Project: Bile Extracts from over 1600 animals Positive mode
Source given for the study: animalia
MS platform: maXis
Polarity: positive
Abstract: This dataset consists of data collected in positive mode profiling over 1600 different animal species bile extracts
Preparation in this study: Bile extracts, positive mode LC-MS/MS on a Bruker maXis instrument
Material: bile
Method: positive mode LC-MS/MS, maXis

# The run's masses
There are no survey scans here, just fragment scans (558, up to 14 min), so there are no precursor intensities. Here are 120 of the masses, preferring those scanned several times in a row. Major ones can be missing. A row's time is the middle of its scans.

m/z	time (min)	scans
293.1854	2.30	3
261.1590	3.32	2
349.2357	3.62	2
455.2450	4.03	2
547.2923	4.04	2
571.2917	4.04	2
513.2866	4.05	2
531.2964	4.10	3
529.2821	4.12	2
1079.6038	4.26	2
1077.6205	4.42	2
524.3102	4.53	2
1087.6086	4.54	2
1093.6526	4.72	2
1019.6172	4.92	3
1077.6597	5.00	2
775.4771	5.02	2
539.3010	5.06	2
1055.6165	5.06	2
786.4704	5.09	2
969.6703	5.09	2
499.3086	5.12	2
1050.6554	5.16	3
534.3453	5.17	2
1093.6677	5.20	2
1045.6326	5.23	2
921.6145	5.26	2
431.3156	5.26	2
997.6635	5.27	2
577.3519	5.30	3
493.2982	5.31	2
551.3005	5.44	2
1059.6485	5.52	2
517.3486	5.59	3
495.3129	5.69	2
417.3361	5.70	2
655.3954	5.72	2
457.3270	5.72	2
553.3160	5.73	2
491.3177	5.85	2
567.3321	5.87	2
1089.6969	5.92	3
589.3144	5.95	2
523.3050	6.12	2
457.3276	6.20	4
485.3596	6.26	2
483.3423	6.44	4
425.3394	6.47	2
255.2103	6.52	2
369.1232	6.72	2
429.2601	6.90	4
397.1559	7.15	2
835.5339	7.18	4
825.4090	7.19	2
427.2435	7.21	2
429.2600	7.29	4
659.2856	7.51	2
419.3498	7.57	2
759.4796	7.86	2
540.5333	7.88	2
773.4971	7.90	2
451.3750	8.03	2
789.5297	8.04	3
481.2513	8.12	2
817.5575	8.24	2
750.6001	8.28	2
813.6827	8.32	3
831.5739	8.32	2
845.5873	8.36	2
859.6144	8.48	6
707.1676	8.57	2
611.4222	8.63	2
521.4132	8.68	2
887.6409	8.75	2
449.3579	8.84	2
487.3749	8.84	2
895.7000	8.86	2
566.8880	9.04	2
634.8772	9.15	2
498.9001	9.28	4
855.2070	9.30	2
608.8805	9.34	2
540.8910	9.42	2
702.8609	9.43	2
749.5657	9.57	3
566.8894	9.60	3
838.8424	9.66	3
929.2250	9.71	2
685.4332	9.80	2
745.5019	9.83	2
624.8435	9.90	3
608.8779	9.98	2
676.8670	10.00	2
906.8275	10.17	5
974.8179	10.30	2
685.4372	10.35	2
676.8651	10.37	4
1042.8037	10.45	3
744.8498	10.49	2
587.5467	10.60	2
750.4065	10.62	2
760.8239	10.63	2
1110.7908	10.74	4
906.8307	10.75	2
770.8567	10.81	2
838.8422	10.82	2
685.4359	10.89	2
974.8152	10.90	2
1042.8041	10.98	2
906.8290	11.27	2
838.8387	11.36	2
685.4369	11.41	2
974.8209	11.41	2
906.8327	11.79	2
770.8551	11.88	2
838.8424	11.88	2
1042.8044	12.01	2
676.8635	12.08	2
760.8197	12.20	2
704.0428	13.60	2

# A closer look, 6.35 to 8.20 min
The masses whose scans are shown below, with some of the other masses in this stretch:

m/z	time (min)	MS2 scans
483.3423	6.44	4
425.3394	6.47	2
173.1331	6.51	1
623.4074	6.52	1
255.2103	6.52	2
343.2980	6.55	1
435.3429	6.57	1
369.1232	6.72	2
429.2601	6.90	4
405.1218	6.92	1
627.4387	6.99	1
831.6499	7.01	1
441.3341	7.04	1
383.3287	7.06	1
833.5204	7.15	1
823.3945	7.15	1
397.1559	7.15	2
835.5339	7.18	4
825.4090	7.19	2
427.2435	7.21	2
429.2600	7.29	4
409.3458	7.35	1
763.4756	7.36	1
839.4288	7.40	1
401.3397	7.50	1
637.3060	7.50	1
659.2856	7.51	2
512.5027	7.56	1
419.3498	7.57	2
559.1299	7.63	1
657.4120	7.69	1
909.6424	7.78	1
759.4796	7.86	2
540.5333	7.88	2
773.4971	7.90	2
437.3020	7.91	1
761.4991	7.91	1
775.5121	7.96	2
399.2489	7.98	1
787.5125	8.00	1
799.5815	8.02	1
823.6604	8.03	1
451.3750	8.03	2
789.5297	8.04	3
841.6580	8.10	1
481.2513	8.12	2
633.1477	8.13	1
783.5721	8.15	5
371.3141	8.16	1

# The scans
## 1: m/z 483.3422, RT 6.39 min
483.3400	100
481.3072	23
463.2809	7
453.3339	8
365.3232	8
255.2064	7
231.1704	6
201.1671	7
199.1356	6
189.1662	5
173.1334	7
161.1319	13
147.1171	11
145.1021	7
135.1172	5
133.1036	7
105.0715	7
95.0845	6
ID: Ion formula probably C26H47N2O6+. This ion alone may not settle the call.
Peaks: 95.0845 = C7H11+; 135.1172 = C10H15+; 145.1021 = C11H13+; 147.1171 = C11H15+; 161.1319 = C12H17+; 173.1334 = C13H17+; 231.1704 = C11H23N2O3+; 255.2064 = C14H27N2O2+; 453.3339 = C25H45N2O5+ (loss of CH2O); 483.3400 = C26H47N2O6+ precursor

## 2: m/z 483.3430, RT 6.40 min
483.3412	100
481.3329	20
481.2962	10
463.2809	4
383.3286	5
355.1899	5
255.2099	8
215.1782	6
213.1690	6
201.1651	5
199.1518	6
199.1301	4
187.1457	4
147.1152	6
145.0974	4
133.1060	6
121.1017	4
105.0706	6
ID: Ion formula probably C26H47N2O6+. This ion alone may not settle the call.

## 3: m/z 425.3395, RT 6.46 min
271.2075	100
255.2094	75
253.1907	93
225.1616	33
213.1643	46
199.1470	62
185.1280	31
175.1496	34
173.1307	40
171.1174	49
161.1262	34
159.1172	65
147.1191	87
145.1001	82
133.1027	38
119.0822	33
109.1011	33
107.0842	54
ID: Ion formula probably C29H45O2+. This ion alone may not settle the call.
Peaks: 107.0842 = C8H11+; 109.1011 = C8H13+; 145.1001 = C11H13+; 159.1172 = C12H15+; 171.1174 = C13H15+; 173.1307 = C13H17+; 199.1470 = C15H19+; 213.1643 = C16H21+; 225.1616 = C17H21+; 255.2094 = C19H27+; 271.2075 = C19H27O+

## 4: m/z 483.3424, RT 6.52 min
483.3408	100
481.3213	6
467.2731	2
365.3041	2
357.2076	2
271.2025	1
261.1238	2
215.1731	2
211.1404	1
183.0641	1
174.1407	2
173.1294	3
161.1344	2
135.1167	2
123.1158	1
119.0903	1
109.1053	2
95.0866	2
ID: Ion formula probably C26H47N2O6+. This ion alone may not settle the call.

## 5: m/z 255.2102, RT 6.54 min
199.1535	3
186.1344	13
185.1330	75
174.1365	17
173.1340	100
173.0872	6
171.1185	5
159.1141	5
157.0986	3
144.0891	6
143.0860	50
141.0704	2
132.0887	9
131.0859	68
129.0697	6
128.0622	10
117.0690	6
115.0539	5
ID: Ion formula C19H27+; adduct and structure open.
Peaks: 115.0539 = C9H7+; 117.0690 = C9H9+; 129.0697 = C10H9+; 131.0859 = C10H11+; 143.0860 = C11H11+; 185.1330 = C14H17+ (loss of C5H10)
Chance of each structure: 18-Norabieta-8,11,13-trien-4-ol, CC(C)c1ccc2c(c1)CCC1C(C)(O)CCCC21C as [M+H-H2O]+ 31%; CC1=CCCC2(C)c3ccc(C(C)C)cc3CCC12 as [M+H]+ (in silico) 6%; CC1=CCC2(C)c3ccc(C(C)C)cc3CCC2C1 as [M+H]+ 4%; not listed 59%

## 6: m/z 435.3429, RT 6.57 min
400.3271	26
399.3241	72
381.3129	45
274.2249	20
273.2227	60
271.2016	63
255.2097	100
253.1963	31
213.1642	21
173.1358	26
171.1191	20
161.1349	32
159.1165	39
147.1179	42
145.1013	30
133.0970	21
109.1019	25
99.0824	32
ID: Ion formula probably C27H47O4+. Some main peaks are unassigned, so the spectrum may be mixed.

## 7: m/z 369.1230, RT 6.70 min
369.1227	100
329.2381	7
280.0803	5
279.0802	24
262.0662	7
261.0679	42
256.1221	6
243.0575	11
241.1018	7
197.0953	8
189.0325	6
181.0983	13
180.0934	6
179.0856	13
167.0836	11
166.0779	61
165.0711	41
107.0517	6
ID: C21H22O4P+; most likely C21H21O4P as [M+H]+. No structure assigned.
Peaks: 165.0711 = C13H9+; 179.0856 = C14H11+; 241.1018 = C19H13+; 369.1227 = C21H22O4P+ precursor
Chance of each structure for C21H21O4P [M+H]+: Tri-o-tolyl phosphate, Cc1ccccc1OP(=O)(Oc1ccccc1C)Oc1ccccc1C 21%; Tris(4-methylphenyl) phosphate, Cc1ccc(OP(=O)(Oc2ccc(C)cc2)Oc2ccc(C)cc2)cc1 15%; Tri-m-Tolyl Phosphate, Cc1cccc(OP(=O)(Oc2cccc(C)c2)Oc2cccc(C)c2)c1 11%; Cc1ccc(OP(=O)(Oc2cccc(C)c2)Oc2cccc(C)c2)cc1 3%; not listed 50%

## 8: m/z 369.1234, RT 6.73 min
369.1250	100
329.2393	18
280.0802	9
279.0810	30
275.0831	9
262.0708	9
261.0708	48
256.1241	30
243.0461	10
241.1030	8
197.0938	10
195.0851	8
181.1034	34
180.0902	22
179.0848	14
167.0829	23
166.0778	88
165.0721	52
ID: C21H22O4P+; most likely C21H21O4P as [M+H]+. No structure assigned. Likely class: Organic phosphoric acids and derivatives.
Peaks: 179.0848 = C14H11+; 241.1030 = C19H13+; 275.0831 = C15H16O3P+ (loss of C6H6O); 279.0810 = C21H11O+; 369.1250 = C21H22O4P+ precursor
Chance of each structure for C21H21O4P [M+H]+: Tri-o-tolyl phosphate, Cc1ccccc1OP(=O)(Oc1ccccc1C)Oc1ccccc1C 21%; Tris(4-methylphenyl) phosphate, Cc1ccc(OP(=O)(Oc2ccc(C)cc2)Oc2ccc(C)cc2)cc1 15%; Tri-m-Tolyl Phosphate, Cc1cccc(OP(=O)(Oc2cccc(C)c2)Oc2cccc(C)c2)c1 11%; Cc1ccc(OP(=O)(Oc2cccc(C)c2)Oc2cccc(C)c2)cc1 3%; not listed 50%

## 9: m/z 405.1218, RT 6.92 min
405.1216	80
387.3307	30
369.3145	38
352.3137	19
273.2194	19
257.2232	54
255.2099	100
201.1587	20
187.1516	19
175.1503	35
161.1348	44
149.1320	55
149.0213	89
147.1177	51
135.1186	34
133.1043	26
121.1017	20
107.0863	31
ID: Ion formula probably C22H23NaO4P+. This ion alone may not settle the call. Some main peaks are unassigned, so the spectrum may be mixed.

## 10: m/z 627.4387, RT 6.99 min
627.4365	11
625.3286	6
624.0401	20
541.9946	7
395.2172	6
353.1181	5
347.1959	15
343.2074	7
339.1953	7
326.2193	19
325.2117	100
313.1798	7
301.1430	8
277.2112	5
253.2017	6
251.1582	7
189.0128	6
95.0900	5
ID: Ion formula C40H60NaO4+; adduct and structure open. A better scan would help confirm this.
Peaks: 277.2112 = C16H30NaO2+; 325.2117 = C20H30NaO2+; 343.2074 = C25H27O+; 347.1959 = C22H28NaO2+; 627.4365 = C40H60NaO4+ precursor

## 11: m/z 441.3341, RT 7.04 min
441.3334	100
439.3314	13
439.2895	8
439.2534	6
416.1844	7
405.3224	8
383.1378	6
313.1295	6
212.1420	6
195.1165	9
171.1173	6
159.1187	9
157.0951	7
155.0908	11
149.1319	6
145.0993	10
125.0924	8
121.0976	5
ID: Ion formula C29H45O3+; adduct and structure open. A better scan would help confirm this.

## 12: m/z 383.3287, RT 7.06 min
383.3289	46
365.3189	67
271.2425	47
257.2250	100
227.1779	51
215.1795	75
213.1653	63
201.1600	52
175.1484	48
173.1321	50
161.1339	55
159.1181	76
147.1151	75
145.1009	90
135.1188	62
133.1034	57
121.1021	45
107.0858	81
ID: Ion formula C27H43O+; adduct and structure open. Likely class: Steroids and steroid derivatives.
Peaks: 107.0858 = C8H11+; 121.1021 = C9H13+; 145.1009 = C11H13+; 147.1151 = C11H15+; 159.1181 = C12H15+; 173.1321 = C13H17+; 175.1484 = C13H19+; 213.1653 = C16H21+; 215.1795 = C16H23+; 227.1779 = C17H23+; 257.2250 = C19H29+; 271.2425 = C20H31+; 365.3189 = C27H41+ (loss of H2O); 383.3289 = C27H43O+ precursor

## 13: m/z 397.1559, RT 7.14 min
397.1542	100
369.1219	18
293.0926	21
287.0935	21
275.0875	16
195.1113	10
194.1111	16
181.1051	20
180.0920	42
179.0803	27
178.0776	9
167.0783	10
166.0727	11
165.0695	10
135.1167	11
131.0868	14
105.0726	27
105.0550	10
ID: C23H26O4P+; most likely C23H25O4P as [M+H]+. No structure assigned.

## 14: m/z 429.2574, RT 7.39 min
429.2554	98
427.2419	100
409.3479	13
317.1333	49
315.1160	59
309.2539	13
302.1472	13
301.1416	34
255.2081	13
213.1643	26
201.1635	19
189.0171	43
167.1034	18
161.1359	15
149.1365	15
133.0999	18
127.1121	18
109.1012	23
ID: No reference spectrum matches. No confident formula. Low-mass fragments fit 109.1012 C8H13+.

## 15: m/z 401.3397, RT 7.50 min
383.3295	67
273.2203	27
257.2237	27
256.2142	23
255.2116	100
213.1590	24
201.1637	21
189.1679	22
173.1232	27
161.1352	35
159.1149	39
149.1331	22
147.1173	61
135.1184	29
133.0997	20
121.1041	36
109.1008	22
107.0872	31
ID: Ion formula C27H45O2+; adduct and structure open. Likely class: Steroids and steroid derivatives.
Peaks: 109.1008 = C8H13+; 133.0997 = C10H13+; 147.1173 = C11H15+; 149.1331 = C11H17+; 201.1637 = C15H21+; 255.2116 = C19H27+; 257.2237 = C19H29+; 273.2203 = C19H29O+; 383.3295 = C27H43O+ (loss of H2O)
Chance of each structure: cholest-5-ene-3beta,7alpha,26-triol, CC(CO)CCCC(C)C1CCC2C3C(O)C=C4CC(O)CCC4(C)C3CCC12C as [M+H-H2O]+ 10%; 5beta-cholestane-3alpha,7alpha,12alpha,26-tetrol, CC(CO)CCCC(C)C1CCC2C3C(O)CC4CC(O)CCC4(C)C3CC(O)C12C as [M+H-2H2O]+ 5%; CC(C)=CCC(O)C(C)C1CCC2C3CC=C4CC(O)CCC4(C)C3CCC12C as [M+H]+ 5%; 25-epoxycholesterol, CC(CCC1OC1(C)C)C1CCC2C3CC=C4CC(O)CCC4(C)C3CCC12C as [M+H]+ 4%; not listed 76%

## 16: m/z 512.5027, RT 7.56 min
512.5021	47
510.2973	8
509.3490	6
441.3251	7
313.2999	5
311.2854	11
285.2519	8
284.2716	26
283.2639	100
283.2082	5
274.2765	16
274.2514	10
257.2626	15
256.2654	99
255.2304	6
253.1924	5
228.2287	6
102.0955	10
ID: Ion formula C32H66NO3+; adduct and structure open.
Peaks: 255.2304 = C16H31O2+; 256.2654 = C16H34NO+; 274.2514 = C19H32N+; 283.2639 = C18H35O2+; 512.5021 = C32H66NO3+ precursor

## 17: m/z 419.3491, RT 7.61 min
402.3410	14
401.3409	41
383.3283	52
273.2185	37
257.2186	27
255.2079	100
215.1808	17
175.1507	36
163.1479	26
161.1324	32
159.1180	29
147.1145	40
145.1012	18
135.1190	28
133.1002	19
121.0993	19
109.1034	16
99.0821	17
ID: Ion formula C27H47O3+; adduct and structure open. Some main peaks are unassigned, so the spectrum may be mixed.

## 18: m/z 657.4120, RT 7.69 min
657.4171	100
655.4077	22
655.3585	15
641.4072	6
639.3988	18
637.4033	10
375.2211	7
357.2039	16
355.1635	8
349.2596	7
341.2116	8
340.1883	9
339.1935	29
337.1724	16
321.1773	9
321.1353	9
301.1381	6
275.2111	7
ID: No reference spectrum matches. No confident formula. Neutral losses: H2O to 639.3988, HF to 637.4033.

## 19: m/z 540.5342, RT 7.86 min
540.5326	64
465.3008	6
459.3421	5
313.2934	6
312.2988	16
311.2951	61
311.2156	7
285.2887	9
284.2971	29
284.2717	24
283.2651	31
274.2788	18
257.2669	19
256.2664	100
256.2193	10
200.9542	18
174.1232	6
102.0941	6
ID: Ion formula probably C34H70NO3+. A better scan would help confirm this.

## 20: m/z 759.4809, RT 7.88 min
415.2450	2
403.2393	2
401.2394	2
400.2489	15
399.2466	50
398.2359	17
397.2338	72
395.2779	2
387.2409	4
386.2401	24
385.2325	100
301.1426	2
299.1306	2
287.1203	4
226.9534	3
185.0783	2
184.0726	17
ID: Ion formula probably C39H74KN2NaO6P+. This ion alone may not settle the call.

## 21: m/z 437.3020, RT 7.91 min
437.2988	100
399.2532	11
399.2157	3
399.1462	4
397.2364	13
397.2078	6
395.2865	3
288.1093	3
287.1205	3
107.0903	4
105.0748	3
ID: Ion formula C27H42NaO3+; adduct and structure open. This ion alone may not settle the call.

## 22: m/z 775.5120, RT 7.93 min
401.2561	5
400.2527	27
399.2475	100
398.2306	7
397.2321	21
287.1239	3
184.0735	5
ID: Ion formula probably C46H72NaO8+.
Peaks: 397.2321 = C23H34NaO4+; 399.2475 = C23H36NaO4+

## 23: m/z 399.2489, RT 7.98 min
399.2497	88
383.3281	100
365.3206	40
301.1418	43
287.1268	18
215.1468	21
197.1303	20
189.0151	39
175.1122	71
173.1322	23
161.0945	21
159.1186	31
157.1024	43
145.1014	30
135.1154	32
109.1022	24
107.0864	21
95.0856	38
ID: Ion formula C18H40O7P+; adduct and structure open. Likely class: Organic phosphoric acids and derivatives. A better scan would help confirm this.
Peaks: 95.0856 = C7H11+; 107.0864 = C8H11+; 109.1022 = C8H13+; 135.1154 = C10H15+; 145.1014 = C11H13+; 157.1024 = C12H13+; 161.0945 = C11H13O+; 173.1322 = C13H17+; 175.1122 = C12H15O+; 189.0151 = C3H10O7P+; 287.1268 = C10H24O7P+; 301.1418 = C11H26O7P+ (loss of C7H14); 399.2497 = C18H40O7P+ precursor

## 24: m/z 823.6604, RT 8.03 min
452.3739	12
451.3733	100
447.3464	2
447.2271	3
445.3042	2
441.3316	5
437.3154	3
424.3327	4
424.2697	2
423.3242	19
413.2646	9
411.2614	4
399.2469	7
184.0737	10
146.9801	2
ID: Ion formula C54H88NaO4+; adduct and structure open. A better scan would help confirm this.
Peaks: 399.2469 = C23H36NaO4+; 411.2614 = C28H36NaO+

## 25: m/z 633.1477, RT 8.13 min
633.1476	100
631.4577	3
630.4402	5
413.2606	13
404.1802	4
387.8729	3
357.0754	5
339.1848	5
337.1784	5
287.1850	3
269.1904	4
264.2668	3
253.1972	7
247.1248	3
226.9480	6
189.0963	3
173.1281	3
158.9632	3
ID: Reads as siloxane background ion. A better scan would help confirm this.

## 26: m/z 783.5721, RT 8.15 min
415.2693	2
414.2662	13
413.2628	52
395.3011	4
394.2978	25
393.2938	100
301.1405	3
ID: Ion formula probably C44H81NO8P+. The selected precursor is its M+1 isotope peak.

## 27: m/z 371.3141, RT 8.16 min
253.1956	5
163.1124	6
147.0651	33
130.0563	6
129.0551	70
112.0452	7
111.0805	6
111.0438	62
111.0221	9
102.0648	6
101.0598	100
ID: Likely Di(2-ethylhexyl) adipate, CCCCC(CC)COC(=O)CCCCC(=O)OCC(CC)CCCC (C22H42O4, [M+H]+).
Peaks: 101.0598 = C5H9O2+; 111.0438 = C6H7O2+; 111.0805 = C7H11O+; 129.0551 = C6H9O3+; 147.0651 = C6H11O4+; 163.1124 = C11H15O+
Chance of each structure for C22H42O4 [M+H]+: Di(2-ethylhexyl) adipate, CCCCC(CC)COC(=O)CCCCC(=O)OCC(CC)CCCC 84%; not listed 16%

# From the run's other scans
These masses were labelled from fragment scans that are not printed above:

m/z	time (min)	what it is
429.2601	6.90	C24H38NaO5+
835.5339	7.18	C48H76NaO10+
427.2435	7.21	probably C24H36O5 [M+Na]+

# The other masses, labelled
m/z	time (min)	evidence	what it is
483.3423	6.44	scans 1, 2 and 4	tentatively C26H47N2O6+
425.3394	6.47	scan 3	tentatively C29H45O2+
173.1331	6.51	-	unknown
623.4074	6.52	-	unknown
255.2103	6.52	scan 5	C19H27+
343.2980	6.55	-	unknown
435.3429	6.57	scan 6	tentatively C27H47O4+ (the spectrum may be mixed)
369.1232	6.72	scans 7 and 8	probably C21H21O4P [M+H]+
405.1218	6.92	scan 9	tentatively C22H23NaO4P+ (the spectrum may be mixed)
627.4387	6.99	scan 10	probably C40H60NaO4+
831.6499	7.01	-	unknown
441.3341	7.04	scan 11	probably C29H45O3+
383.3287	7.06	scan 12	C27H43O+
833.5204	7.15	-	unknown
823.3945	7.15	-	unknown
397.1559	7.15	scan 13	probably C23H25O4P [M+H]+
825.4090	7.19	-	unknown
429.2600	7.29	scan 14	unknown
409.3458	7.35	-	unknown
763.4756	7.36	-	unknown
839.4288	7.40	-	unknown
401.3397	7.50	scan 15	C27H45O2+
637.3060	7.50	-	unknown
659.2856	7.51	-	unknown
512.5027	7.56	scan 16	C32H66NO3+
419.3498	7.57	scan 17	probably C27H47O3+ (the spectrum may be mixed)
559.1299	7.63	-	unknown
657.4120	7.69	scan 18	unknown
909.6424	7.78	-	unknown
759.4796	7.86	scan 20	tentatively C39H74KN2NaO6P+
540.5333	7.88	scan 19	tentatively C34H70NO3+
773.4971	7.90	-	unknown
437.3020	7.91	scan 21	probably C27H42NaO3+
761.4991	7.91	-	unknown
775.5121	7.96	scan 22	tentatively C46H72NaO8+
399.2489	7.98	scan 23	probably C18H40O7P+
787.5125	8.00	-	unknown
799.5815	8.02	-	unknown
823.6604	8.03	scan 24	probably C54H88NaO4+
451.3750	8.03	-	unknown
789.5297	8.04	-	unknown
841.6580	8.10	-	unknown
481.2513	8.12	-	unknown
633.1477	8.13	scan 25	probably a siloxane background ion
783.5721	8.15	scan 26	perhaps an isotope peak of C44H81NO8P+
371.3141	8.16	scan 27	likely Di(2-ethylhexyl) adipate, C22H42O4 [M+H]+, usually a lab contaminant